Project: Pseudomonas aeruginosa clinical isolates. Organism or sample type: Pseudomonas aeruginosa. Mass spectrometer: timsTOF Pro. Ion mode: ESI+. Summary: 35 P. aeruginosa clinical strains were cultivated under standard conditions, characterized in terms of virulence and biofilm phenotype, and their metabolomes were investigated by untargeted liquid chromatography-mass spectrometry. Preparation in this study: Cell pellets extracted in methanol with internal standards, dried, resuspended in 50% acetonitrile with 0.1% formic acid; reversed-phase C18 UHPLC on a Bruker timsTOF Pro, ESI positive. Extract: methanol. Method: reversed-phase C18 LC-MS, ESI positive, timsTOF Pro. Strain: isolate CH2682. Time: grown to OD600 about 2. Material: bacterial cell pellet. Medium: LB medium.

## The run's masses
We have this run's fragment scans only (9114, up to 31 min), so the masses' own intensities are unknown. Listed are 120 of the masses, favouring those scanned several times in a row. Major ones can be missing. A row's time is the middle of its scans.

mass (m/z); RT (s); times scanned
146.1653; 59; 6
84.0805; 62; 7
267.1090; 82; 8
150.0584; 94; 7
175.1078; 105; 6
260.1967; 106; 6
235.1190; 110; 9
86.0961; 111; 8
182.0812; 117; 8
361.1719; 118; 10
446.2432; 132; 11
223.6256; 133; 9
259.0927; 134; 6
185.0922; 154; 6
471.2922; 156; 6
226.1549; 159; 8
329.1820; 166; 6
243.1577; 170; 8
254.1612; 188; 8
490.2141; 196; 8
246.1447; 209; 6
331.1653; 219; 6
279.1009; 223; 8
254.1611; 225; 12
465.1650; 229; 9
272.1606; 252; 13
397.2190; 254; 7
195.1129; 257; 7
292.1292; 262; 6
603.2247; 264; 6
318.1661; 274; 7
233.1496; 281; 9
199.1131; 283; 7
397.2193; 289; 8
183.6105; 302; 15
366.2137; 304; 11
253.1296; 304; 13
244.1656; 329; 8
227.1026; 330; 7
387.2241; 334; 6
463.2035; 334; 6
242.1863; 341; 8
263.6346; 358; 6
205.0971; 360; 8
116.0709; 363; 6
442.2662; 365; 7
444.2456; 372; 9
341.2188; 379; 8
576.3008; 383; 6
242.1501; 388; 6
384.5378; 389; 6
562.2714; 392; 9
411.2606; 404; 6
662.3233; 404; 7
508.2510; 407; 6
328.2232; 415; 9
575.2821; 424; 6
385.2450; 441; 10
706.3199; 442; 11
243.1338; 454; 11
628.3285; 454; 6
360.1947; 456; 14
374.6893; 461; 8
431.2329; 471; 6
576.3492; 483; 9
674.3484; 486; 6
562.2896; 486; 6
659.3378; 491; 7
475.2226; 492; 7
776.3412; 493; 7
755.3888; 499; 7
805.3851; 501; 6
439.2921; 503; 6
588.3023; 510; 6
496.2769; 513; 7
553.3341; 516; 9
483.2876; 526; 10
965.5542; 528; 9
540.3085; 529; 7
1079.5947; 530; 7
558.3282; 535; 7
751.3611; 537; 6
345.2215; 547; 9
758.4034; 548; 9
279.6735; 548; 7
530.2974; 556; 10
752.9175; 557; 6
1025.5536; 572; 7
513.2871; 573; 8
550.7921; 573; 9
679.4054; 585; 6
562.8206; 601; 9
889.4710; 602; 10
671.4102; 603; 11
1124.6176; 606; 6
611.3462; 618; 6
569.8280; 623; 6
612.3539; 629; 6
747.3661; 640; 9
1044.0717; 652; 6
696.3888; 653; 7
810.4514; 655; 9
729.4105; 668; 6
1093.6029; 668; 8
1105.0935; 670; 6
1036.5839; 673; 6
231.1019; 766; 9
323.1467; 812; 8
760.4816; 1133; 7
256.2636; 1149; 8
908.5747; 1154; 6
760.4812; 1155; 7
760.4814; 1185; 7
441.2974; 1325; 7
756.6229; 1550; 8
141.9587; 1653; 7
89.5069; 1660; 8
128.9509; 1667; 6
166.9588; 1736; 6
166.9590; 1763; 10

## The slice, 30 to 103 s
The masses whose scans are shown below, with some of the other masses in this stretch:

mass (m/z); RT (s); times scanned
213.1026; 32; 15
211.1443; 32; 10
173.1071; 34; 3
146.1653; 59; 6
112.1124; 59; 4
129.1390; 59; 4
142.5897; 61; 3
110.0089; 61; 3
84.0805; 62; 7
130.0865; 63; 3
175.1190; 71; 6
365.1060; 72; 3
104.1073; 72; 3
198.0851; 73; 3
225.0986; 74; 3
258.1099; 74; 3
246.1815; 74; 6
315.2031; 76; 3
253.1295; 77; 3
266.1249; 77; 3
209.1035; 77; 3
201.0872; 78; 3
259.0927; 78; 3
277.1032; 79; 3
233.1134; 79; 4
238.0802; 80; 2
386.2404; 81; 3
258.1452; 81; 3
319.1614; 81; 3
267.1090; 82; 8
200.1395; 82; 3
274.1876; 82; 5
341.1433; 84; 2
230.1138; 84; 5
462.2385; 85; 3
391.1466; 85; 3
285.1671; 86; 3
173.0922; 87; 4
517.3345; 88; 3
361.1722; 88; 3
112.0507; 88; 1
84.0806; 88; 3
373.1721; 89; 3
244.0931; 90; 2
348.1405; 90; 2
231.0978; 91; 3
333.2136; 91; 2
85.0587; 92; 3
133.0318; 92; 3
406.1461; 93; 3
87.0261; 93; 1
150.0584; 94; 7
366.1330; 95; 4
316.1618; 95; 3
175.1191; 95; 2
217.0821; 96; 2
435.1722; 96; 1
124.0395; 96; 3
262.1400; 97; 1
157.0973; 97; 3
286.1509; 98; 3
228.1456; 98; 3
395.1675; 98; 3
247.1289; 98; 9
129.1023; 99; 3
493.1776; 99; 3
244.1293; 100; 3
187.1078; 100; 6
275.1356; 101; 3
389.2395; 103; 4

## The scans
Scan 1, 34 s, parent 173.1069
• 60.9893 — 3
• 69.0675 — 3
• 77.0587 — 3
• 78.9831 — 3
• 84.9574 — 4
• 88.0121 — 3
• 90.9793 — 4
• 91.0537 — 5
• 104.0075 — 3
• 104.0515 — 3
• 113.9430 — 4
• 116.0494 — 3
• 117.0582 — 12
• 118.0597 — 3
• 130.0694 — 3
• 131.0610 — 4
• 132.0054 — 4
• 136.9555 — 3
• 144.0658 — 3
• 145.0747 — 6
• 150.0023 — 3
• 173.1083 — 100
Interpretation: Precursor loses C2H4 to 145.0747, C3H6 to 131.0610. Peaks explained: 131.0610 C8H7N2+, 116.0494 C8H6N+, 91.0537 C7H7+. Best ion formula, uncertain: C11H13N2+.

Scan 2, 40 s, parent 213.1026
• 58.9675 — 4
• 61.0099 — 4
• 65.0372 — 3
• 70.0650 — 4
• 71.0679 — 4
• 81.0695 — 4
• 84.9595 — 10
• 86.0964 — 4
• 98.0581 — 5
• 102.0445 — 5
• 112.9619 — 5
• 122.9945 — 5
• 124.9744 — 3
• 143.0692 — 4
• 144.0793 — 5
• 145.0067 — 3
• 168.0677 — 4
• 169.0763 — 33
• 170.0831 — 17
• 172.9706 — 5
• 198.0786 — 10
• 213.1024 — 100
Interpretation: Peaks explained: 169.0763 C11H9N2+, 81.0695 C6H9+, 70.0650 C4H8N+. C13H13N2O+; most likely C13H12N2O as [M+H]+. No structure assigned. (p = 0.90).
Chance of each structure for C13H12N2O [M+H]+:
Harmine, COc1ccc2c(c1)[nH]c1c(C)nccc12 0.35
6-Methoxyharman, COc1ccc2[nH]c3c(C)nccc3c2c1 0.12
7-methoxy-1-methyl-2H-pyrido[3,4-b]indole, COc1ccc2c3cc[nH]c(C)c-3nc2c1 0.04
none of these 0.49

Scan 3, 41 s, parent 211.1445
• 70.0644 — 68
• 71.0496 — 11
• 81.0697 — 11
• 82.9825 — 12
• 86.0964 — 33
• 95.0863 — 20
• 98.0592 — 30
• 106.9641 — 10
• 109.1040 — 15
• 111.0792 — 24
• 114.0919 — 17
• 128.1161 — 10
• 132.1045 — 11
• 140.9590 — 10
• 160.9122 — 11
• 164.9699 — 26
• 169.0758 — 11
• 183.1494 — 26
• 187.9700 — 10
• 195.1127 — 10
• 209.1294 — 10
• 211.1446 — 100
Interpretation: Assigned product ions: 183.1494 C10H19N2O+, 114.0919 C6H12NO+, 98.0592 C5H8NO+, 95.0863 C7H11+, 86.0964 C5H12N+, 70.0644 C4H8N+. Ion formula C11H19N2O2+; adduct and structure open. (p = 0.98). Class: Carboxylic acids and derivatives.
Chance of each structure for C11H18N2O2 [M+H]+:
Cyclo(proline-leucine), CC(C)CC1NC(=O)C2CCCN2C1=O 0.35
none of these 0.65

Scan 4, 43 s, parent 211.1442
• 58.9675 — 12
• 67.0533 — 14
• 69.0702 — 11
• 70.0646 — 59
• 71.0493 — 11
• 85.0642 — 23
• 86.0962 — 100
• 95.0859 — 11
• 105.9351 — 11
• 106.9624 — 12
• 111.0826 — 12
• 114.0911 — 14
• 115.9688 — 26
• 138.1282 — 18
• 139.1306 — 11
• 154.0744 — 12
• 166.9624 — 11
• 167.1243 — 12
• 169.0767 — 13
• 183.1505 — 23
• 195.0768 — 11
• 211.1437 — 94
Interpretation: Ion formula C11H19N2O2+; adduct and structure open. (p = 1.00). Class: Carboxylic acids and derivatives.
Chance of each structure for C11H18N2O2 [M+H]+:
Cyclo(proline-leucine), CC(C)CC1NC(=O)C2CCCN2C1=O 0.12
none of these 0.88

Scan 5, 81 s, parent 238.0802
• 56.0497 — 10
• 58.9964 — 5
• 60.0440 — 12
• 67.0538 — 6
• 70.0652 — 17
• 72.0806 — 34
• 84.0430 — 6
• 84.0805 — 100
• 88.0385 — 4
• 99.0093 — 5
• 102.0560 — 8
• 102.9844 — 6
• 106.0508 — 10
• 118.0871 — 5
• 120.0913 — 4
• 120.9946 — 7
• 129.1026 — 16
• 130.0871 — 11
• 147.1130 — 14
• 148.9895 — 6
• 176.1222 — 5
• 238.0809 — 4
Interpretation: Ion formula C8H13N3NaO4+; adduct and structure open. This ion alone may not settle the call. (p = 0.94)

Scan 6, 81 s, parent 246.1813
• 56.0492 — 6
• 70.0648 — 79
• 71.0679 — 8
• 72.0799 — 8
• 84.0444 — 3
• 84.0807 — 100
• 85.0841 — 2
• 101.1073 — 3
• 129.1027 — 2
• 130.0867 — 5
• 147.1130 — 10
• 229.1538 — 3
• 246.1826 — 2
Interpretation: Fragments: 84.0807 C5H10N+, 70.0648 C4H8N+. C11H24N3O3+; most likely C11H23N3O3 as [M+H]+. No structure assigned. (p = 0.93) Class: Carboxylic acids and derivatives.

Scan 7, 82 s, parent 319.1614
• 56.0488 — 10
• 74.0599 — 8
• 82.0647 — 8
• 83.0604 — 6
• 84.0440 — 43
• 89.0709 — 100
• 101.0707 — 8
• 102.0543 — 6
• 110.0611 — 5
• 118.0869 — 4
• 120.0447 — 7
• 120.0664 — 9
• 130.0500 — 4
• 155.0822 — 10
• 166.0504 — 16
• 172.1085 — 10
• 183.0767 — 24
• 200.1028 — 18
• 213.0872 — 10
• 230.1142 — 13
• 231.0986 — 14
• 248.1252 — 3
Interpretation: Tentatively Ala-Gln-Thr, CC(N)C(=O)NC(CCC(N)=O)C(=O)NC(C(=O)O)C(C)O or a related isomer (C12H22N4O6, [M+H]+). (p = 0.52). Class: Polypeptides.
Chance of each structure for C12H22N4O6 [M+H]+:
Ala-Gln-Thr, CC(N)C(=O)NC(CCC(N)=O)C(=O)NC(C(=O)O)C(C)O 0.37
none of these 0.63

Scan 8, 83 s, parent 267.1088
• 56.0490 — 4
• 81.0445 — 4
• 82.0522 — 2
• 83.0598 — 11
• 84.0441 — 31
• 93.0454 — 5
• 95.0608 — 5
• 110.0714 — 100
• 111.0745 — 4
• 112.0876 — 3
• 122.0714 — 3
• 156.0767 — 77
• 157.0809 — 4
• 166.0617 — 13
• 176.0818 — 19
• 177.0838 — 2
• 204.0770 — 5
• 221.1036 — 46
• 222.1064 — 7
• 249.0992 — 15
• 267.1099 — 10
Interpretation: Fragment formulas: 221.1036 C10H13N4O2+, 156.0767 C6H10N3O2+, 110.0714 C5H8N3+, 84.0441 C4H6NO+. Ion formula C11H15N4O4+; adduct and structure open. (p = 1.00) Class: Carboxylic acids and derivatives.

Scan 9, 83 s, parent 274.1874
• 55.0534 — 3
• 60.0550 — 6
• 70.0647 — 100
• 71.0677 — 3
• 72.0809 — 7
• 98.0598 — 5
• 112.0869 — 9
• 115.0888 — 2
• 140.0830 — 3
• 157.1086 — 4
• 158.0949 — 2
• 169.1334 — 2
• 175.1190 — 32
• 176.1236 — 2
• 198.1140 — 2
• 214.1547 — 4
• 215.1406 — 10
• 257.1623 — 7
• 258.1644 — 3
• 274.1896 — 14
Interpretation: Fragments: 175.1190 C6H15N4O2+, 112.0869 C5H10N3+, 72.0809 C4H10N+, 70.0647 C4H8N+. C11H24N5O3+; most likely C11H23N5O3 as [M+H]+. No structure assigned. (p = 0.99). Class: Carboxylic acids and derivatives.
Chance of each structure for C11H23N5O3 [M+H]+:
Arg-Val, CC(C)C(NC(=O)C(N)CCCNC(=N)N)C(=O)O 0.20
none of these 0.80

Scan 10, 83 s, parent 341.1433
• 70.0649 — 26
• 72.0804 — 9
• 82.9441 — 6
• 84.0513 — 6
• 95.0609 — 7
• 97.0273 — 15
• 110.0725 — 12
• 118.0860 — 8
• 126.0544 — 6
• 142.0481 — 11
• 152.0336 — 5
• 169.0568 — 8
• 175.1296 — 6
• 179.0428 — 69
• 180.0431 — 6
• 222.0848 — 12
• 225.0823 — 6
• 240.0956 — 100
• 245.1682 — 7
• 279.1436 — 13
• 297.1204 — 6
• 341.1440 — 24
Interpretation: Comes out with scan 7, and together they fit one molecule, C12H22N4O6, as [M+H]+ there and [M+Na]+ here. The ion is then C12H22N4NaO6+.
Chance of each structure for C12H22N4O6 [M+Na]+:
Ala-Gln-Thr, CC(N)C(=O)NC(CCC(N)=O)C(=O)NC(C(=O)O)C(C)O 0.26
none of these 0.74

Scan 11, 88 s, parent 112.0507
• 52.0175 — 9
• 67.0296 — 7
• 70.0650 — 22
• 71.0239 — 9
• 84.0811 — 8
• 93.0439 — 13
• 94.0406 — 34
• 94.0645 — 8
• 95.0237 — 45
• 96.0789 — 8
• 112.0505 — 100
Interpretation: Ion formula C4H6N3O+; adduct and structure open. (p = 1.00) Class: Diazines. May be an in-source fragment.

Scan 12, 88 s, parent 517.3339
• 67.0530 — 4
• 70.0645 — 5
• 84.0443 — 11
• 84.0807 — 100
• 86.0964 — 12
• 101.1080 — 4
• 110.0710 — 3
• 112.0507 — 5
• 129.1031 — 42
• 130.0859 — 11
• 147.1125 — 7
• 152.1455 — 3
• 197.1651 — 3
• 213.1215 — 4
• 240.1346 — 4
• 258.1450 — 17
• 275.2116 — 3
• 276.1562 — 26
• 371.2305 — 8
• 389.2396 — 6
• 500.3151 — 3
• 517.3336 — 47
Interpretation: Fragment formulas: 276.1562 C11H22N3O5+, 258.1450 C11H20N3O4+, 130.0859 C6H12NO2+, 129.1031 C6H13N2O+, 86.0964 C5H12N+, 84.0807 C5H10N+. C23H45N6O7+; most likely C23H44N6O7 as [M+H]+. No structure assigned. (p = 0.96) Class: Polypeptides.

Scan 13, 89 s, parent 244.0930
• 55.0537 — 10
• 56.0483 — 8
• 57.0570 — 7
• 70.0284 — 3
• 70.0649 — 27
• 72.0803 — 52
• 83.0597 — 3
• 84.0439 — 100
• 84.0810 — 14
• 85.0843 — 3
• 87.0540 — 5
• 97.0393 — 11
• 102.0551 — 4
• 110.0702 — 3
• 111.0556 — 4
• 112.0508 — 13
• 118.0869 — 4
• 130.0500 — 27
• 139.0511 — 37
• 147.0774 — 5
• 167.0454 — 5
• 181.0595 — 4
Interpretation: Fragment formulas: 139.0511 C6H7N2O2+, 84.0439 C4H6NO+, 72.0803 C4H10N+. Ion formula C9H14N3O5+; adduct and structure open. (p = 0.96)

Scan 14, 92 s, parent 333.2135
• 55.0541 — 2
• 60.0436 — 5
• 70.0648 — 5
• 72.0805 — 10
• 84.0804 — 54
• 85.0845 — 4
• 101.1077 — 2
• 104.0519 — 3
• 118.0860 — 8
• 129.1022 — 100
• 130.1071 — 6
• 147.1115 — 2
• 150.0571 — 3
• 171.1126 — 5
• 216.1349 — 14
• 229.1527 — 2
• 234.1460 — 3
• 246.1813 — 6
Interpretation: Assigned ions: 129.1022 C6H13N2O+, 84.0804 C5H10N+. C14H29N4O5+; most likely C14H28N4O5 as [M+H]+. No structure assigned. (p = 0.97). Class: Polypeptides.
Chance of each structure for C14H28N4O5 [M+H]+:
Ser-Lys-Val, CC(C)C(NC(=O)C(CCCCN)NC(=O)C(N)CO)C(=O)O 0.44
none of these 0.56

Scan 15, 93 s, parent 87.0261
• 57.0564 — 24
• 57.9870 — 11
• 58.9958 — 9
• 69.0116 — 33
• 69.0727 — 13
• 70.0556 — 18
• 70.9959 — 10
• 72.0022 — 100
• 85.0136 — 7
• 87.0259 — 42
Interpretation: Ion formula C4H7S+; adduct and structure open. May be an in-source fragment. (p = 0.95)

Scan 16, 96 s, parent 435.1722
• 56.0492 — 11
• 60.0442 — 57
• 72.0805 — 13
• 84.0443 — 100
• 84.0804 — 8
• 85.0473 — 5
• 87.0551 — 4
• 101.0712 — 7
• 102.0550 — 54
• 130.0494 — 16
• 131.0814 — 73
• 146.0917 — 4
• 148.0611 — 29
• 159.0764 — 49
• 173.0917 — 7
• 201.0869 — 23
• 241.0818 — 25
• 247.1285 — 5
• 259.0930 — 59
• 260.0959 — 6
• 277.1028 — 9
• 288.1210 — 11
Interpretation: Fragment formulas: 259.0930 C10H15N2O6+, 131.0814 C5H11N2O2+, 84.0443 C4H6NO+, 60.0442 C2H6NO+. C16H27N4O10+; most likely C16H26N4O10 as [M+H]+. No structure assigned. (p = 0.99). Class: Polypeptides.
Chance of each structure for C16H26N4O10 [M+H]+:
CC(NC(=O)C(N)CO)C(=O)NC(CCC(=O)O)C(=O)NC(CCC(=O)O)C(=O)O (in silico) 0.13
none of these 0.87

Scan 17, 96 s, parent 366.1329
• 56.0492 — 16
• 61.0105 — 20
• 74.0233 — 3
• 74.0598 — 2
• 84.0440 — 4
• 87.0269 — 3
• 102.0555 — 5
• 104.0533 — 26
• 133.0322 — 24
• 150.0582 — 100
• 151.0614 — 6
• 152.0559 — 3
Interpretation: Peaks explained: 150.0582 C5H12NO2S+, 133.0322 C5H9O2S+, 104.0533 C4H10NS+. Tentatively Ser-Glu-Met, CSCCC(NC(=O)C(CCC(=O)O)NC(=O)C(N)CO)C(=O)O or a related isomer (C13H23N3O7S, [M+H]+). (p = 0.51)

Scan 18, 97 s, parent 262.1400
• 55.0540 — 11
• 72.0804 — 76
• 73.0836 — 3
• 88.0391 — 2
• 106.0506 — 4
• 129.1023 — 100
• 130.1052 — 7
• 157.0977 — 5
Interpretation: Fragments: 129.1023 C6H13N2O+, 72.0804 C4H10N+, 55.0540 C4H7+. C10H20N3O5+; most likely C10H19N3O5 as [M+H]+. No structure assigned. (p = 0.98). Class: Polypeptides.
Chance of each structure for C10H19N3O5 [M+H]+:
Gly-Val-Ser, CC(C)C(NC(=O)CN)C(=O)NC(CO)C(=O)O 0.23
Val-Gly-Ser, CC(C)C(N)C(=O)NCC(=O)NC(CO)C(=O)O 0.06
none of these 0.71

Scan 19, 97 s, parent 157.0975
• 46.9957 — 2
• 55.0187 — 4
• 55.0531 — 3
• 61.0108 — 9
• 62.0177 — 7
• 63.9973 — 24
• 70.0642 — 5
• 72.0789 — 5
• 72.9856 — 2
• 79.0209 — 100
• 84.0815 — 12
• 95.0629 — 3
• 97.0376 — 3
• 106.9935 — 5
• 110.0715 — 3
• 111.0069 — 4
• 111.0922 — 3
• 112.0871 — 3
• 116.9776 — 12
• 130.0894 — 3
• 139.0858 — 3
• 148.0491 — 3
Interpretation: Ion formula C7H13N2O2+; adduct and structure open. This scan alone may not settle the call. Much of the strong signal is not assigned to this ion.

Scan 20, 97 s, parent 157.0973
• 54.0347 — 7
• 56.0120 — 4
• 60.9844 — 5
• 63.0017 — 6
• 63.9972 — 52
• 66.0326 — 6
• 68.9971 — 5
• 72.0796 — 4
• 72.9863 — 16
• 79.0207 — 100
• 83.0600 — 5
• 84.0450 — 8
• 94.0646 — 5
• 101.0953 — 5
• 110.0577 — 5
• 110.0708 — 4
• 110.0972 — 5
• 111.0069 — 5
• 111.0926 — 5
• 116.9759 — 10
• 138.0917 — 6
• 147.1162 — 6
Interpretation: Ion formula C7H13N2O2+; adduct and structure open. This scan alone may not settle the call. Much of the strong signal is not assigned to this ion.

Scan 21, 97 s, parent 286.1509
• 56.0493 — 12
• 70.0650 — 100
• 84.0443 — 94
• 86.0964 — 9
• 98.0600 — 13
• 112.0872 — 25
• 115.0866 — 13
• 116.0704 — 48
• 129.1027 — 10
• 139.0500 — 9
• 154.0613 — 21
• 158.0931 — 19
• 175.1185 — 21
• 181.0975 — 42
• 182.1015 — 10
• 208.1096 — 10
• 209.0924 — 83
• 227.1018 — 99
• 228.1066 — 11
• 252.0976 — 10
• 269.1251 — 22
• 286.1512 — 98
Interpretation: Peaks explained: 209.0924 C10H13N2O3+, 84.0443 C4H6NO+, 70.0650 C4H8N+. C11H20N5O4+; most likely C11H19N5O4 as [M+H]+. No structure assigned. (p = 0.90). Class: Carboxylic acids and derivatives.
Chance of each structure for C11H19N5O4 [M+H]+:
cyclo(L-arginyl-glutamyl), N=C(N)NCCCC1NC(=O)C(CCC(=O)O)NC1=O 0.35
NC(N)=NCCCC(NC(=O)C1CCC(=O)N1)C(=O)O 0.10
none of these 0.55

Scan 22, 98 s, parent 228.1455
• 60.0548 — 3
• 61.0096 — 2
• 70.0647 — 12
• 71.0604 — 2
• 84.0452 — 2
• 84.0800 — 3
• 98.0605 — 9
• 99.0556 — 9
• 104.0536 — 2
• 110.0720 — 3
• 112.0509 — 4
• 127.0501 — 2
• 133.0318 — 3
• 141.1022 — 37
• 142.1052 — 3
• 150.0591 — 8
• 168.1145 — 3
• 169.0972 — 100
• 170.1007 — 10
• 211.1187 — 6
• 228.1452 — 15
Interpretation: Assigned product ions: 169.0972 C8H13N2O2+, 141.1022 C7H13N2O+, 70.0647 C4H8N+. C9H18N5O2+; most likely C9H17N5O2 as [M+H]+. No structure assigned. (p = 0.99) Class: Carboxylic acids and derivatives.

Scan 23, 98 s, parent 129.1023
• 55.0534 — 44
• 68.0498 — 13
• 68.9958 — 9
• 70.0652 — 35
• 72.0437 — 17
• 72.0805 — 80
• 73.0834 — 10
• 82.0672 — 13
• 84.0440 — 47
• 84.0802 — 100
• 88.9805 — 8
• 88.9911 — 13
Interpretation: Precursor loses CH3NO to 84.0802, C2H7N to 84.0440. Fragment formulas: 84.0802 C5H10N+, 72.0805 C4H10N+. C6H13N2O+; most likely C6H12N2O as [M+H]+. No structure assigned. (p = 0.74)

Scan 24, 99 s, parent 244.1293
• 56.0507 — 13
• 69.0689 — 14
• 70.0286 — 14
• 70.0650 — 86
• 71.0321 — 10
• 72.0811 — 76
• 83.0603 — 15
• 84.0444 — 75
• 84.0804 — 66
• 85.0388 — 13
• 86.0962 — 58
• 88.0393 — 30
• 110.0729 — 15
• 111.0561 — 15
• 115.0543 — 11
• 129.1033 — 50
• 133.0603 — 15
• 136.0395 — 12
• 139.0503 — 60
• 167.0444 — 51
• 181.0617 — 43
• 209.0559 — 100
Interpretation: Peaks explained: 84.0444 C4H6NO+, 72.0811 C4H10N+, 70.0650 C4H8N+. Ion formula C10H18N3O4+; adduct and structure open. (p = 0.97)

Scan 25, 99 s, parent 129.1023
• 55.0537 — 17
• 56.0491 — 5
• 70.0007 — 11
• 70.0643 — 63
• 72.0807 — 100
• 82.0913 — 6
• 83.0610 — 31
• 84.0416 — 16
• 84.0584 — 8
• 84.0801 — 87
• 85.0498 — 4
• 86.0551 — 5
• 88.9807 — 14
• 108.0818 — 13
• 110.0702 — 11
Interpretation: Precursor loses CH3NO to 84.0801, C2H6O to 83.0610. C6H13N2O+; most likely C6H12N2O as [M+H]+. No structure assigned. This scan alone may not settle the call. (p = 0.83)

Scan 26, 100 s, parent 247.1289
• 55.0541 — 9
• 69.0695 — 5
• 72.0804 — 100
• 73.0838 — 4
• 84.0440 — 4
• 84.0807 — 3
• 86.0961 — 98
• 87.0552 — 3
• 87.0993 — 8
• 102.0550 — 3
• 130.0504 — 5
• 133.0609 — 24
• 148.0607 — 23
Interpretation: Fragment formulas: 133.0609 C4H9N2O3+, 86.0961 C5H12N+, 72.0804 C4H10N+. [M+H]+ of C10H18N2O5; probably Val-Glu, CC(C)C(N)C(=O)NC(CCC(=O)O)C(=O)O or a near isomer. (p = 0.72) Class: Carboxylic acids and derivatives.

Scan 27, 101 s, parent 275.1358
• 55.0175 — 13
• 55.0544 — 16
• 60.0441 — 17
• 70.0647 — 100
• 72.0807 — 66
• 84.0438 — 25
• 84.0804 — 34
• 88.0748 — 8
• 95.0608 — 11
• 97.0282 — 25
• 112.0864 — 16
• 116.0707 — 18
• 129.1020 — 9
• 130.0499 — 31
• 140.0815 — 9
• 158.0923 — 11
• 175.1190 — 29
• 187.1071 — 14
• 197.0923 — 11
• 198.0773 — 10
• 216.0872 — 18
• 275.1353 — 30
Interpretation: Assigned product ions: 130.0499 C5H8NO3+, 84.0804 C5H10N+, 72.0807 C4H10N+, 70.0647 C4H8N+. Tentatively 5-carbamimidamido-2-(3-carboxypropanoylamino)pentanoic acid, NC(N)=NCCCC(NC(=O)CCC(=O)O)C(=O)O or a related isomer (C10H18N4O5, [M+H]+). (p = 0.55) Class: Carboxylic acids and derivatives.

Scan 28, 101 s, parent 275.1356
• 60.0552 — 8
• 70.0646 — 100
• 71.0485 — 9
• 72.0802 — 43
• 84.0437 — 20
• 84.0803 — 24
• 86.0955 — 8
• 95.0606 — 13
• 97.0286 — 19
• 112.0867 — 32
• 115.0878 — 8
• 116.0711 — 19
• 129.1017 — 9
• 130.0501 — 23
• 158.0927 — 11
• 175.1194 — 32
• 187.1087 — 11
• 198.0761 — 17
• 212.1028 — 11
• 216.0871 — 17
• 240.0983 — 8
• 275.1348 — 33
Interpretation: Fragment formulas: 175.1194 C6H15N4O2+, 130.0501 C5H8NO3+, 112.0867 C5H10N3+, 84.0803 C5H10N+, 72.0802 C4H10N+, 70.0646 C4H8N+. Tentatively 5-carbamimidamido-2-(3-carboxypropanoylamino)pentanoic acid, NC(N)=NCCCC(NC(=O)CCC(=O)O)C(=O)O or a related isomer (C10H18N4O5, [M+H]+). (p = 0.56) Class: Carboxylic acids and derivatives.

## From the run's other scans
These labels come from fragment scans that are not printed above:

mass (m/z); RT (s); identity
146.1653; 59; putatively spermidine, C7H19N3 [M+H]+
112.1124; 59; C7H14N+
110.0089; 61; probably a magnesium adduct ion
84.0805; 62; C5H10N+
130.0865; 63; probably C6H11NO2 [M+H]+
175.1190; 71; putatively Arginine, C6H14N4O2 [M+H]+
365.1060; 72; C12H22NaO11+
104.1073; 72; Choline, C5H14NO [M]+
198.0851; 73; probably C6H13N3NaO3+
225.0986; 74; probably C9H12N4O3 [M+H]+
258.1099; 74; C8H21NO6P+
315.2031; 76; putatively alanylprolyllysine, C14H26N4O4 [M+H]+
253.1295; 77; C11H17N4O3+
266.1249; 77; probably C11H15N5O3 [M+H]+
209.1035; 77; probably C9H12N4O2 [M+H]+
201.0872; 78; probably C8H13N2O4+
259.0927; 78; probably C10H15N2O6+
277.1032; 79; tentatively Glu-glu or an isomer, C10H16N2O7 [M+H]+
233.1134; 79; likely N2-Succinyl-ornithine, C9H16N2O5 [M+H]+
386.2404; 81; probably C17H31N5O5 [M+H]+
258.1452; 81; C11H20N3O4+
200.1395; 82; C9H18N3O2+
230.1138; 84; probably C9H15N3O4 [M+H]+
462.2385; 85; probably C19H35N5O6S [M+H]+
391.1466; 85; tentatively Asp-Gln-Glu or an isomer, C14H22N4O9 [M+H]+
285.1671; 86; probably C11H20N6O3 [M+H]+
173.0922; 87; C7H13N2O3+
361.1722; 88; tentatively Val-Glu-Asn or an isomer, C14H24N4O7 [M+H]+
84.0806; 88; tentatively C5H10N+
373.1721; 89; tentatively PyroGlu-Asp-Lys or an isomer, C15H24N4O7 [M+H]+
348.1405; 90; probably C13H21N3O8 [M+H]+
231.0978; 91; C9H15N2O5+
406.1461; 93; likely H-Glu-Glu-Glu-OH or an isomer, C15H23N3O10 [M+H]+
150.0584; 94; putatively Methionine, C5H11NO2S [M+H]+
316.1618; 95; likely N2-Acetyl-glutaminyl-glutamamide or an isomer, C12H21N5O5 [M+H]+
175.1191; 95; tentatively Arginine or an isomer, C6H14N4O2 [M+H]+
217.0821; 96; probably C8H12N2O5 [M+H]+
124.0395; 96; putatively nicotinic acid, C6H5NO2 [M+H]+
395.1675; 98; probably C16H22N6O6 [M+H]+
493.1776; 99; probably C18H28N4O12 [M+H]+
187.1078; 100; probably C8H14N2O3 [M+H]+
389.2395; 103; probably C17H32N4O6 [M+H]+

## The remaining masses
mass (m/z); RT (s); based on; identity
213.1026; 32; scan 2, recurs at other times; probably C13H12N2O [M+H]+ (perhaps background, or a peak's tail)
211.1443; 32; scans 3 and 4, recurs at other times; C11H19N2O2+ (perhaps background, or a peak's tail)
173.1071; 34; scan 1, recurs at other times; tentatively C11H13N2+ (perhaps background, or a peak's tail)
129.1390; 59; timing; probably [M+H-NH3]+ of the molecule that gives 146.1653 (putatively spermidine)
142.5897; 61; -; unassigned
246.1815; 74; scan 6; probably C11H23N3O3 [M+H]+
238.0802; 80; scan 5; probably C8H13N3NaO4+
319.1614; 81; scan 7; tentatively Ala-Gln-Thr or an isomer, C12H22N4O6 [M+H]+
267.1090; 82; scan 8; C11H15N4O4+
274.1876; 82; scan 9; probably C11H23N5O3 [M+H]+
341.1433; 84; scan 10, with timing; probably [M+Na]+ of the molecule that gives 319.1614 (tentatively Ala-Gln-Thr or an isomer)
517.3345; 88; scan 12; probably C23H44N6O7 [M+H]+
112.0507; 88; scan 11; C4H6N3O+
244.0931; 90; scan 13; C9H14N3O5+
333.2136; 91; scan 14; probably C14H28N4O5 [M+H]+
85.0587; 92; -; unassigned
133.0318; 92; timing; probably [M+H-NH3]+ of the molecule that gives 150.0584 (putatively Methionine)
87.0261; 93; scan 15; probably C4H7S+
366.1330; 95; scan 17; tentatively Ser-Glu-Met or an isomer, C13H23N3O7S [M+H]+
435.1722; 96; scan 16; probably C16H26N4O10 [M+H]+
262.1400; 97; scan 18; probably C10H19N3O5 [M+H]+
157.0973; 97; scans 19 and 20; probably C7H13N2O2+ (the spectrum may be mixed)
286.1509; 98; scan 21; probably C11H19N5O4 [M+H]+
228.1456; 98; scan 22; probably C9H17N5O2 [M+H]+
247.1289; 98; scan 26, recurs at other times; likely Val-Glu or an isomer, C10H18N2O5 [M+H]+ (perhaps background, or a peak's tail)
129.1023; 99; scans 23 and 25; probably C6H12N2O [M+H]+
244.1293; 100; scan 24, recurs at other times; C10H18N3O4+ (perhaps background, or a peak's tail)
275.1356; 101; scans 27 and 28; tentatively 5-carbamimidamido-2-(3-carboxypropanoylamino)pentanoic acid or an isomer, C10H18N4O5 [M+H]+

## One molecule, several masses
- At 59 s, 2 masses probably come from one molecule, putatively spermidine (C7H19N3): 146.1653 [M+H]+ and 129.1390 [M+H-NH3]+.
- At 81 s, 2 masses probably come from one molecule, tentatively Ala-Gln-Thr or an isomer (C12H22N4O6): 319.1614 [M+H]+ and 341.1433 [M+Na]+.
- At 94 s, 2 masses probably come from one molecule, putatively Methionine (C5H11NO2S): 150.0584 [M+H]+ and 133.0318 [M+H-NH3]+.